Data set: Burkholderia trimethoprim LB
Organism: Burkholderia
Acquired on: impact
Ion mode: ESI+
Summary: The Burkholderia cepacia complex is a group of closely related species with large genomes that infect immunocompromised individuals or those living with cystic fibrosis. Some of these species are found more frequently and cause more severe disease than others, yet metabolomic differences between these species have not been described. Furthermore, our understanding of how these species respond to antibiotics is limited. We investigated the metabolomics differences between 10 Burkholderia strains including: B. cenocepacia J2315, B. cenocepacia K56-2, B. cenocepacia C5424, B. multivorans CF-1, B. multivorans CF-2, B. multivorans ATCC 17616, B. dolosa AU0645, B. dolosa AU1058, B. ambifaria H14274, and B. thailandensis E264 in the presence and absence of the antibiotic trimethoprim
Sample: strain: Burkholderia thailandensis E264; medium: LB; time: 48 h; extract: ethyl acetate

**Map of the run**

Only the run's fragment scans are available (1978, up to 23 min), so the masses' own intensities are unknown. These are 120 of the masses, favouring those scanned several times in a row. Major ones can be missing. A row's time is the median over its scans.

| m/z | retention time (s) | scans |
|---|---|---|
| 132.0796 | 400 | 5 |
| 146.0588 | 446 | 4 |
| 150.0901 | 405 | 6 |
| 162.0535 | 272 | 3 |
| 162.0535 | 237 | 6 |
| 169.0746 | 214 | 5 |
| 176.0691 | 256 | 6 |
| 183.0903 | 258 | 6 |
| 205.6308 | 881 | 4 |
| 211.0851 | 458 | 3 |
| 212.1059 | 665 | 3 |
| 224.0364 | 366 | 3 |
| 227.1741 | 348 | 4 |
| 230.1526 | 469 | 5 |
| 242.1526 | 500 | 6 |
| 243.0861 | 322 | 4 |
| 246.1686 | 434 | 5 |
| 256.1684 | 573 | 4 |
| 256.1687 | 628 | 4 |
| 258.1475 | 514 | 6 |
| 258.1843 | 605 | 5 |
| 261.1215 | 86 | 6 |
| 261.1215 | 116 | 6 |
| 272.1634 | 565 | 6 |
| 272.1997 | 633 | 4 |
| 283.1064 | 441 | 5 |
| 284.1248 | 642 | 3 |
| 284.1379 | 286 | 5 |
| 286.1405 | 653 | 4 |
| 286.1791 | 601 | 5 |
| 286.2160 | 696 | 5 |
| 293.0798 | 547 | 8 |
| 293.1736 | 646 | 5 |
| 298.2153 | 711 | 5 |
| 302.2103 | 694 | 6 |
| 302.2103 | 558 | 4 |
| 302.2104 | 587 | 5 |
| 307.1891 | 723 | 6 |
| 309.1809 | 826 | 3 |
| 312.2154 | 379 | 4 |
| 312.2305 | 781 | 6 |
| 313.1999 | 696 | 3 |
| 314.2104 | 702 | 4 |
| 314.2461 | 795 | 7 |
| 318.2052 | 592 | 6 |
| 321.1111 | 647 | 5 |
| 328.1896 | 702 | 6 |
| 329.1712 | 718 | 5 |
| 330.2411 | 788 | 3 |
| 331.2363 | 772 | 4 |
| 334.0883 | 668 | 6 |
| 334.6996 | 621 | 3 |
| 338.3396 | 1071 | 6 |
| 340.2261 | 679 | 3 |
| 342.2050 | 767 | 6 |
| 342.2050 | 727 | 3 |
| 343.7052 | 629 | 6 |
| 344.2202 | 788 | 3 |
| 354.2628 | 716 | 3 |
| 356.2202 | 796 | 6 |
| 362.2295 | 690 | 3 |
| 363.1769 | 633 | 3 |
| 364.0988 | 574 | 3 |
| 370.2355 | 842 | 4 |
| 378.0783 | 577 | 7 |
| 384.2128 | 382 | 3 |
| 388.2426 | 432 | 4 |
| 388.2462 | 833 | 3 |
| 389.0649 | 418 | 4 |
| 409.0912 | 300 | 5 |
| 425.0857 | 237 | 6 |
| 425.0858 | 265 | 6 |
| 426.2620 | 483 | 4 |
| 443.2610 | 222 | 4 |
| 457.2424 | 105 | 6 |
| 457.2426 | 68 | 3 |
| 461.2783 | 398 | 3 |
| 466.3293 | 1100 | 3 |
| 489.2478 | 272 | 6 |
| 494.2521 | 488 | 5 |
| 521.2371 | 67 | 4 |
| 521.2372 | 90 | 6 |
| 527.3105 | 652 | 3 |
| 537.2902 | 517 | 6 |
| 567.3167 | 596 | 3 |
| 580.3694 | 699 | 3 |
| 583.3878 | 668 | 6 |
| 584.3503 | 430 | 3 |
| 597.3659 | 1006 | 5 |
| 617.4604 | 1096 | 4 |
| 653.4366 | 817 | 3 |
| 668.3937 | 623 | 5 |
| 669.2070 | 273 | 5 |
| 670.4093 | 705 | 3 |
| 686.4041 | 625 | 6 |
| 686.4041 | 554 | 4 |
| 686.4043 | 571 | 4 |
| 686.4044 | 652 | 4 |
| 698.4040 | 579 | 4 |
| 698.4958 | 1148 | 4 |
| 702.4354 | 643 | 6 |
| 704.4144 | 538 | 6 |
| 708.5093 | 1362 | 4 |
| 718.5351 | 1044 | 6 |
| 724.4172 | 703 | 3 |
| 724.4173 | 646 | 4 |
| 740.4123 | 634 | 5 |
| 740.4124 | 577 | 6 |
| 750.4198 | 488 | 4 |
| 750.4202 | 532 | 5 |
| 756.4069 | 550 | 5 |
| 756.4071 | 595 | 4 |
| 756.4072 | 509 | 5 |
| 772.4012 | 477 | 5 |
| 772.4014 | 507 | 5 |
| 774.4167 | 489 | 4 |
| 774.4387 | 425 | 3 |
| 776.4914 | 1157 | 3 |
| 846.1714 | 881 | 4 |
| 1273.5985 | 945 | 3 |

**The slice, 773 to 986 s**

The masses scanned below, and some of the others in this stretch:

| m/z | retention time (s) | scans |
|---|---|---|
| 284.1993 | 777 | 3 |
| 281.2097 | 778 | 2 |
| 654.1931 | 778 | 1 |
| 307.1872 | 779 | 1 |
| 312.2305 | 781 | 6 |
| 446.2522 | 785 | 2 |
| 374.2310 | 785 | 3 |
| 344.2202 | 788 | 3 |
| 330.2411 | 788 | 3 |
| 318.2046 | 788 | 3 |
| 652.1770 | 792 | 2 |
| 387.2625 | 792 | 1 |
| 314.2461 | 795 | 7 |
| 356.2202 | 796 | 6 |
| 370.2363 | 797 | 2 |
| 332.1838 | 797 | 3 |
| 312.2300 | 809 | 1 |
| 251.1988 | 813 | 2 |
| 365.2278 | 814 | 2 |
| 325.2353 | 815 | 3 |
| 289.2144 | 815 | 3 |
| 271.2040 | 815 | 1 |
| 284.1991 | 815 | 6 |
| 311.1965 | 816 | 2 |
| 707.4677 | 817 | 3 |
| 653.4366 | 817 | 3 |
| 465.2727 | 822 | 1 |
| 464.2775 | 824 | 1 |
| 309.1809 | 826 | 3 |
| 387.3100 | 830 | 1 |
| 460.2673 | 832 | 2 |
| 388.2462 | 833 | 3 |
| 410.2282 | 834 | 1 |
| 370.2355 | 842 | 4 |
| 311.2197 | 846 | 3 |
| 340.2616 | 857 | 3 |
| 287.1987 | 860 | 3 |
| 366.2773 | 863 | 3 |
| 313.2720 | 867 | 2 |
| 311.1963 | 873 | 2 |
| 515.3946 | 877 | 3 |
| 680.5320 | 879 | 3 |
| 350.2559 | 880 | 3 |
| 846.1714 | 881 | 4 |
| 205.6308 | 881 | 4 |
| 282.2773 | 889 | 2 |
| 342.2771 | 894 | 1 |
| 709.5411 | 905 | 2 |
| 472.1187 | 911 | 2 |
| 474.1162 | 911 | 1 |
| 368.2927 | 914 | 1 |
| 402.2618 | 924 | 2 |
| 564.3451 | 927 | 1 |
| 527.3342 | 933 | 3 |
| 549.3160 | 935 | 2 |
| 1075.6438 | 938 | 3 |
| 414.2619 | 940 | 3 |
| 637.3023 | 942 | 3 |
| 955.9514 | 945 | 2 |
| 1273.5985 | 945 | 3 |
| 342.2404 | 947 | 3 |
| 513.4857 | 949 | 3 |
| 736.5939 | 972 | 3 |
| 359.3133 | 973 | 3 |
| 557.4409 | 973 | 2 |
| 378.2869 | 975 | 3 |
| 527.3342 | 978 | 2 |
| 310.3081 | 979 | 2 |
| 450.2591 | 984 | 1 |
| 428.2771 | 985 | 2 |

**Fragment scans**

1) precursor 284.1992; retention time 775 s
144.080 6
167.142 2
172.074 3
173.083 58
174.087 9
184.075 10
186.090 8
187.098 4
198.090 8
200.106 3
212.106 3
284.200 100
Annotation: Fragment formulas: 212.106 C14H14NO+, 198.090 C13H12NO+, 186.090 C12H12NO+, 184.075 C12H10NO+, 172.074 C11H10NO+, 144.080 C10H10N+. Tentatively 3-methyl-2-[(E)-non-2-enyl]-1H-quinolin-4-one, CCCCCCC=CCc1[nH]c2ccccc2c(=O)c1C (C19H25NO, [M+H]+). (p = 0.62). Likely class: Quinolines and derivatives.
Ranked candidates for C19H25NO [M+H]+:
3-methyl-2-[(E)-non-2-enyl]-1H-quinolin-4-one, CCCCCCC=CCc1[nH]c2ccccc2c(=O)c1C: 62%
2-methyl-3-[(Z)-non-2-enyl]-1H-quinolin-4-one, CCCCCCC=CCc1c(C)[nH]c2ccccc2c1=O: 6%
other: 32%

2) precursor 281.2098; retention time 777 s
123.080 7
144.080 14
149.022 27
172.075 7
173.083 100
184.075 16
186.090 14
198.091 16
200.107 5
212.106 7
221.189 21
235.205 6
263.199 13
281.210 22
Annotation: Mass differences fit H2O to 263.199, C2H4O2 to 221.189. Formula: undetermined. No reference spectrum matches.

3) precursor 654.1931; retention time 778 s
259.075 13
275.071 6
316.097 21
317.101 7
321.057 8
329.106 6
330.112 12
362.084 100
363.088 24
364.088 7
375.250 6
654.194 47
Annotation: Ranked ion formulas (unconfirmed): C36H32NO11+ 0.28. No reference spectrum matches.

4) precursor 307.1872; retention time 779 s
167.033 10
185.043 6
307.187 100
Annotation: Tentative composition C18H27O4+. (p = 0.60).
Ranked candidates for C18H26O4 [M+H]+:
Iso-malleicyprol, CCCCCCCC=C(C)C(=O)c1cc(C2(O)CC2)oc1O: 8%
1-(2-hydroxy-5-propanoylfuran-3-yl)-2-methyldec-2-en-1-one, CCCCCCCC=C(C)C(=O)c1cc(C(=O)CC)oc1O: 8%
other: 84%

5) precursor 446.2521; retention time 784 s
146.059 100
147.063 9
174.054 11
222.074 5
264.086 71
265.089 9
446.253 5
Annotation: Ranked ion formulas (unconfirmed): C25H36NO6+ 0.55. Assuming C25H36NO6+: fragment formulas: 264.086 C13H14NO5+, 222.074 C11H12NO4+, 174.054 C10H8NO2+, 146.059 C9H8NO+. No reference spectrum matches.

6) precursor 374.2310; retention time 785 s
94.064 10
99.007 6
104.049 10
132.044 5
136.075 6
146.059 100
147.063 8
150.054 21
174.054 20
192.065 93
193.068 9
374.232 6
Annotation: Tentative composition C22H32NO4+. This ion alone may not settle the call. (p = 0.74)

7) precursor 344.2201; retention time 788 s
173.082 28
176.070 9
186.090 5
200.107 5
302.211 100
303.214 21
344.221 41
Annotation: Fragments: 302.211 C19H28NO2+, 186.090 C12H12NO+, 176.070 C10H10NO2+. C21H30NO3+; most likely C21H29NO3 as [M+H]+. No structure assigned. (p = 0.96).
Ranked candidates for C21H29NO3 [M+H]+:
CCCCCCCCCc1c(C)c(=O)c2ccccc2n1OC(C)=O: 33%
(2-nonyl-4-oxoquinolin-1-yl)methyl acetate, CCCCCCCCCc1cc(=O)c2ccccc2n1COC(C)=O: 7%
CC(=O)OCCCCCCCCCc1cc(=O)c2ccccc2n1C (in silico): 3%
other: 57%

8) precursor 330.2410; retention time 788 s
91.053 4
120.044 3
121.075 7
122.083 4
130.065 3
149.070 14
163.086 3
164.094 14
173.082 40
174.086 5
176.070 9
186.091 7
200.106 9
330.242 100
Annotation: Assigned ions: 200.106 C13H14NO+, 186.091 C12H12NO+, 176.070 C10H10NO2+, 130.065 C9H8N+, 120.044 C7H6NO+, 91.053 C7H7+. Tentative composition C21H32NO2+. (p = 0.61).
Ranked candidates for C21H31NO2 [M+H]+:
1-hydroxy-3-methyl-2-undecylquinolin-4-one, CCCCCCCCCCCc1c(C)c(=O)c2ccccc2n1O: 17%
1-hydroxy-2-methyl-3-undecylquinolin-4-one, CCCCCCCCCCCc1c(C)n(O)c2ccccc2c1=O: 7%
2-dodecyl-1-hydroxyquinolin-4-one, CCCCCCCCCCCCc1cc(=O)c2ccccc2n1O: 5%
other: 71%

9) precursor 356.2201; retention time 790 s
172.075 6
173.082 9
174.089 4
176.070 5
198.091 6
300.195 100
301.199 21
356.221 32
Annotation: Fragments: 300.195 C19H26NO2+, 198.091 C13H12NO+, 176.070 C10H10NO2+, 172.075 C11H10NO+. Tentative composition C22H30NO3+. (p = 0.81)

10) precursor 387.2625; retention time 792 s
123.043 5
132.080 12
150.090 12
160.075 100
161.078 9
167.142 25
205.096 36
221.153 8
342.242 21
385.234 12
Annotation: Mass differences fit CH3NO to 342.242. Fragment formulas: 205.096 C11H13N2O2+, 160.075 C10H10NO+. C23H35N2O3+; most likely C23H34N2O3 as [M+H]+. No structure assigned. (p = 0.74)

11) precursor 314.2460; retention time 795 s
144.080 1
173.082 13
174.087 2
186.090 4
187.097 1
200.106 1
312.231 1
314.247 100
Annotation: Assigned ions: 186.090 C12H12NO+, 144.080 C10H10N+. [M+H]+ of C21H31NO; a weak lead is 3-methyl-2-undecyl-1H-quinolin-4-one, CCCCCCCCCCCc1[nH]c2ccccc2c(=O)c1C or something close to it. (p = 0.60) Likely class: Quinolines and derivatives.

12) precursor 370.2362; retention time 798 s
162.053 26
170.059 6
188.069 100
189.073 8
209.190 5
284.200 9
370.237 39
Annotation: Ranked ion formulas (unconfirmed): C23H32NO3+ 0.84; C20H36NO3S+ 0.10. If right, neutral C23H31NO3, [M+H]+. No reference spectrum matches.

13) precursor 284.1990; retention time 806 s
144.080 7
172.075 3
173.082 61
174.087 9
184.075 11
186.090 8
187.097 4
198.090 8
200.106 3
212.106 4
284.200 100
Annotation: Assigned product ions: 186.090 C12H12NO+, 184.075 C12H10NO+. Tentatively 3-methyl-2-[(E)-non-2-enyl]-1H-quinolin-4-one, CCCCCCC=CCc1[nH]c2ccccc2c(=O)c1C (C19H25NO, [M+H]+). (p = 0.62).
Ranked candidates for C19H25NO [M+H]+:
3-methyl-2-[(E)-non-2-enyl]-1H-quinolin-4-one, CCCCCCC=CCc1[nH]c2ccccc2c(=O)c1C: 62%
2-methyl-3-[(Z)-non-2-enyl]-1H-quinolin-4-one, CCCCCCC=CCc1c(C)[nH]c2ccccc2c1=O: 6%
other: 32%

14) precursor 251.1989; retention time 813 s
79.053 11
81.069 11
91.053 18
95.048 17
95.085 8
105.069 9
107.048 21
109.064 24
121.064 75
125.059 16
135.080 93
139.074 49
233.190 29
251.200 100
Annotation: Fragment formulas: 233.190 C16H25O+, 139.074 C8H11O2+, 135.080 C9H11O+, 121.064 C8H9O+. Ion formula C16H27O2+; adduct and structure open. (p = 1.00)

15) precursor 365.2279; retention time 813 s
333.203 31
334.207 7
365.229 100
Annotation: Mass differences fit CH4O to 333.203. C19H34NaO5+; most likely C19H34O5 as [M+Na]+. No structure assigned. (p = 0.97)

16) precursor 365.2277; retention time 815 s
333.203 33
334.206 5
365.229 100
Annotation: C19H34NaO5+; most likely C19H34O5 as [M+Na]+. No structure assigned. (p = 0.97)

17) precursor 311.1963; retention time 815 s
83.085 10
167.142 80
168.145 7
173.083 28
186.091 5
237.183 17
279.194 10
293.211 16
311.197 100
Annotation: C19H28NaO2+; most likely C19H28O2 as [M+Na]+. No structure assigned. This ion alone may not settle the call. (p = 0.89)

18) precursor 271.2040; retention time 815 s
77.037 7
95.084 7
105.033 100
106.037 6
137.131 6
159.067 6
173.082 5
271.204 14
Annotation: Ion formula C19H27O+; adduct and structure open. This ion alone may not settle the call. (p = 0.97)

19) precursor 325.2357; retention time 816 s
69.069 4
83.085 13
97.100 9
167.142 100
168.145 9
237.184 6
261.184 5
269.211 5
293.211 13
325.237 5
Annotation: Mass differences fit CH4O to 293.211. Tentative composition C19H33O4+. This spectrum alone may not be enough to confirm it. (p = 0.69)

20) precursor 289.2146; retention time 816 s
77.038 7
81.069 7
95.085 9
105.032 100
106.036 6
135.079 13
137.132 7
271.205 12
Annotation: Elutes with scan 17, and together they fit one molecule, C19H28O2, as [M+Na]+ there and [M+H]+ here. The ion is then C19H29O2+.
Ranked candidates for C19H28O2 [M+H]+:
2-methyl-1-phenyldodecane-1,3-dione, CCCCCCCCCC(=O)C(C)C(=O)c1ccccc1: 10%
other: 90%

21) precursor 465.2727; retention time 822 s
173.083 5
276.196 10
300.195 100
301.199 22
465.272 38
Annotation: Tentative composition C28H37N2O4+. (p = 0.81).
Ranked candidates for C28H36N2O4 [M+H]+:
CCN1C2=C(C(=O)CC(C)(C)C2)C(c2cccc(OCC(=O)NC)c2)C2=C1CC(C)(C)CC2=O: 7%
CC(=O)Oc1ccc(N(C)C(=O)c2cc3c(n(CC4CCCCC4)c2=O)CCCCCC3)cc1: 4%
other: 89%

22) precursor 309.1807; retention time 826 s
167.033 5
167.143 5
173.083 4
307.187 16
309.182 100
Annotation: Tentative composition C19H26NaO2+. This ion alone may not settle the call.

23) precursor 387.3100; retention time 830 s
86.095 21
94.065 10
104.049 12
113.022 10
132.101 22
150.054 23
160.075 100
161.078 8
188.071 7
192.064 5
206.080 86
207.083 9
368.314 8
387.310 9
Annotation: Low-mass fragments fit 104.049 C7H6N+, 94.065 C6H8N+, 86.095 C5H12N+. Formula: undetermined. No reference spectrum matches.

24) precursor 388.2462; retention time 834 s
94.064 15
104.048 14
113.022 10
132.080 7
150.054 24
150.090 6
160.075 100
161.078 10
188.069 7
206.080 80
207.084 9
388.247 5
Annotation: Tentative composition C23H34NO4+. This ion alone may not settle the call. (p = 0.69)

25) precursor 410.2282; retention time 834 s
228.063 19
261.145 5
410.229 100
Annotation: Tentative composition C23H33NNaO4+. (p = 0.54)

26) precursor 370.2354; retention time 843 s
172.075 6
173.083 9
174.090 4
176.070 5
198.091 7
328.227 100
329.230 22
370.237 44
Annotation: Mass differences fit C2H2O to 328.227. Peaks explained: 328.227 C21H30NO2+, 198.091 C13H12NO+, 176.070 C10H10NO2+, 172.075 C11H10NO+. Tentative composition C23H32NO3+. (p = 0.78)

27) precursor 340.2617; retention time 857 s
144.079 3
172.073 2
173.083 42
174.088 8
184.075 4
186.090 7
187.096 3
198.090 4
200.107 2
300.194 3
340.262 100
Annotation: Assigned product ions: 198.090 C13H12NO+, 186.090 C12H12NO+, 184.075 C12H10NO+, 144.079 C10H10N+. C23H34NO+; most likely C23H33NO as [M+H]+. No structure assigned. (p = 0.94)

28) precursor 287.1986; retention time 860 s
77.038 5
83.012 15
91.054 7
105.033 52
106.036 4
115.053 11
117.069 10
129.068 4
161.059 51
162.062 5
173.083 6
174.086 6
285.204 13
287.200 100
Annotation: Fragment formulas: 161.059 C10H9O2+, 117.069 C9H9+, 115.053 C9H7+, 105.033 C7H5O+, 91.054 C7H7+, 83.012 C4H3O2+. C19H27O2+; most likely C19H26O2 as [M+H]+. No structure assigned. (p = 0.83)

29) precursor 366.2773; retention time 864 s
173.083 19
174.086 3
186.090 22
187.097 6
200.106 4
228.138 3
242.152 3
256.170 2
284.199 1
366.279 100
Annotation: Assigned product ions: 284.199 C19H26NO+, 242.152 C16H20NO+, 228.138 C15H18NO+, 200.106 C13H14NO+, 186.090 C12H12NO+. C25H36NO+; most likely C25H35NO as [M+H]+. No structure assigned. (p = 0.99).
Ranked candidates for C25H35NO [M+H]+:
1-methyl-2-[(6Z,9Z)-pentadeca-6,9-dienyl]quinolin-4-one, CCCCCC=CCC=CCCCCCc1cc(=O)c2ccccc2n1C: 49%
other: 51%

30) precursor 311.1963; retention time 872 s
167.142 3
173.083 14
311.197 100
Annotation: Ion formula C19H28NaO2+; adduct and structure open. This ion alone may not settle the call.

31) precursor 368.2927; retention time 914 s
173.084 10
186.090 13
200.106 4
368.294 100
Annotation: Assigned ions: 200.106 C13H14NO+, 186.090 C12H12NO+. C25H38NO+; most likely C25H37NO as [M+H]+. No structure assigned. (p = 0.98). Likely class: Quinolines and derivatives.
Ranked candidates for C25H37NO [M+H]+:
CCCCCCC=CCCCCCCCc1cc(=O)c2ccccc2n1C (in silico): 13%
other: 87%

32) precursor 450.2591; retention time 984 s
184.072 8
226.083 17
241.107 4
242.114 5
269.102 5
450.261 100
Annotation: Ranked ion formulas (unconfirmed): C21H41NO7P+ 0.42. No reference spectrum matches.

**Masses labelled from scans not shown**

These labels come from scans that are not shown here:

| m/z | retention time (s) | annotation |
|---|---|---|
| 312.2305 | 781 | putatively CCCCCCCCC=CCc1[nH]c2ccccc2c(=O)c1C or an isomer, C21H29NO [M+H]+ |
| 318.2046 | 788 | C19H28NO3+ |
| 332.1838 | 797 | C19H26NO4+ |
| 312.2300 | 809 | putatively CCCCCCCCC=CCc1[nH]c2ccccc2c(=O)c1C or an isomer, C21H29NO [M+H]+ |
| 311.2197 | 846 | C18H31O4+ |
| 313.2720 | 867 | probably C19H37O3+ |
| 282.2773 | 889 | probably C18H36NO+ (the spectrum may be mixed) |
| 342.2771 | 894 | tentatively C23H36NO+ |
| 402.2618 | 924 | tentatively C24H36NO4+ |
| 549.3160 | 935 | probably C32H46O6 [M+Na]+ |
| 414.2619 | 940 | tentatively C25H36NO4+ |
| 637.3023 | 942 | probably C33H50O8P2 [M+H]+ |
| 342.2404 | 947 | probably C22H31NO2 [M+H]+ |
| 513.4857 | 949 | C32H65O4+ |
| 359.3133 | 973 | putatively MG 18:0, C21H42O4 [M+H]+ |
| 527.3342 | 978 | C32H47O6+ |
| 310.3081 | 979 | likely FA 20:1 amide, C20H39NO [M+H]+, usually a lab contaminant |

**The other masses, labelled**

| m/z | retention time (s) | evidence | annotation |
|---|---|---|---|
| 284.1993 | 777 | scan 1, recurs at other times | tentatively 3-methyl-2-[(E)-non-2-enyl]-1H-quinolin-4-one, C19H25NO [M+H]+ (perhaps background, or a peak's tail) |
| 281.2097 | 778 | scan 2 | unassigned |
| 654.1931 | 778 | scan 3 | unassigned |
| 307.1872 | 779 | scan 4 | tentatively C18H27O4+ |
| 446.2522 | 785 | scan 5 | unassigned |
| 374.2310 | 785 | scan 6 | tentatively C22H32NO4+ |
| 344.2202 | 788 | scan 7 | probably C21H29NO3 [M+H]+ |
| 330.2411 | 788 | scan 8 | tentatively C21H32NO2+ |
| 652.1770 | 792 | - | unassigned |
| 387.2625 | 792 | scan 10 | probably C23H34N2O3 [M+H]+ |
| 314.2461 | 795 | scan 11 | tentatively 3-methyl-2-undecyl-1H-quinolin-4-one or an isomer, C21H31NO [M+H]+ |
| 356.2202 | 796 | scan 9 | tentatively C22H30NO3+ |
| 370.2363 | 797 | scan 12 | unassigned |
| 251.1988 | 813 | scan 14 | C16H27O2+ |
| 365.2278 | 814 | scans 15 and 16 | probably C19H34O5 [M+Na]+ |
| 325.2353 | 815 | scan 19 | tentatively C19H33O4+ |
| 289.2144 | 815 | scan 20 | probably C19H28O2 [M+H]+ |
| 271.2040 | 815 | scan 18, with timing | probably [M+H-H2O]+ of the molecule that gives 289.2144 (C19H28O2) |
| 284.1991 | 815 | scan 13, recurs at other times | tentatively 3-methyl-2-[(E)-non-2-enyl]-1H-quinolin-4-one, C19H25NO [M+H]+ (perhaps background, or a peak's tail) |
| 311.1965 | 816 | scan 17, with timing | probably [M+Na]+ of the molecule that gives 289.2144 (C19H28O2) |
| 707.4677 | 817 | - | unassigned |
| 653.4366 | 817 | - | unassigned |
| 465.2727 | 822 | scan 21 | tentatively C28H37N2O4+ |
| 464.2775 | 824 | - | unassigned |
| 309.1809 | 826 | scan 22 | tentatively C19H26NaO2+ |
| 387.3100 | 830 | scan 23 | unassigned |
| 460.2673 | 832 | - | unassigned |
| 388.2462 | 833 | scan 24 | tentatively C23H34NO4+ |
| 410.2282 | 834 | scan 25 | tentatively C23H33NNaO4+ |
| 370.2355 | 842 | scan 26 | tentatively C23H32NO3+ |
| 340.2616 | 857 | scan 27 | probably C23H33NO [M+H]+ |
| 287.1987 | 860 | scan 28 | probably C19H26O2 [M+H]+ |
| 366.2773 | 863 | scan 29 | probably C25H35NO [M+H]+ |
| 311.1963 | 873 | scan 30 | probably C19H28NaO2+ |
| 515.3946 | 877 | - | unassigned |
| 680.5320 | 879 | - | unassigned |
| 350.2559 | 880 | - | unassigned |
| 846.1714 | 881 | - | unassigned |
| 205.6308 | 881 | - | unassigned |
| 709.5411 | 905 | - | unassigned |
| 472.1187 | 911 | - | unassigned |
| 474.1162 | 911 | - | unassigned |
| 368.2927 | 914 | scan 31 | probably C25H37NO [M+H]+ |
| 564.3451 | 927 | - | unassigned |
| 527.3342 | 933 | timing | probably [M+H]+ of the molecule that gives 549.3160 (C32H46O6) |
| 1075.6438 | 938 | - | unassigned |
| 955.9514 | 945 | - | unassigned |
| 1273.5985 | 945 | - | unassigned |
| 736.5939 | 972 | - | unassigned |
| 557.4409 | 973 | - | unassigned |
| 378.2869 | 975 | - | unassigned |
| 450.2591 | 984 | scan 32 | unassigned |
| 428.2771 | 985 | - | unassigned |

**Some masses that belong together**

- At 815 s, 3 masses probably come from one molecule, C19H28O2: 289.2144 [M+H]+, 311.1965 [M+Na]+ and 271.2040 [M+H-H2O]+.
- At 935 s, 2 masses probably come from one molecule, C32H46O6: 549.3160 [M+Na]+ and 527.3342 [M+H]+.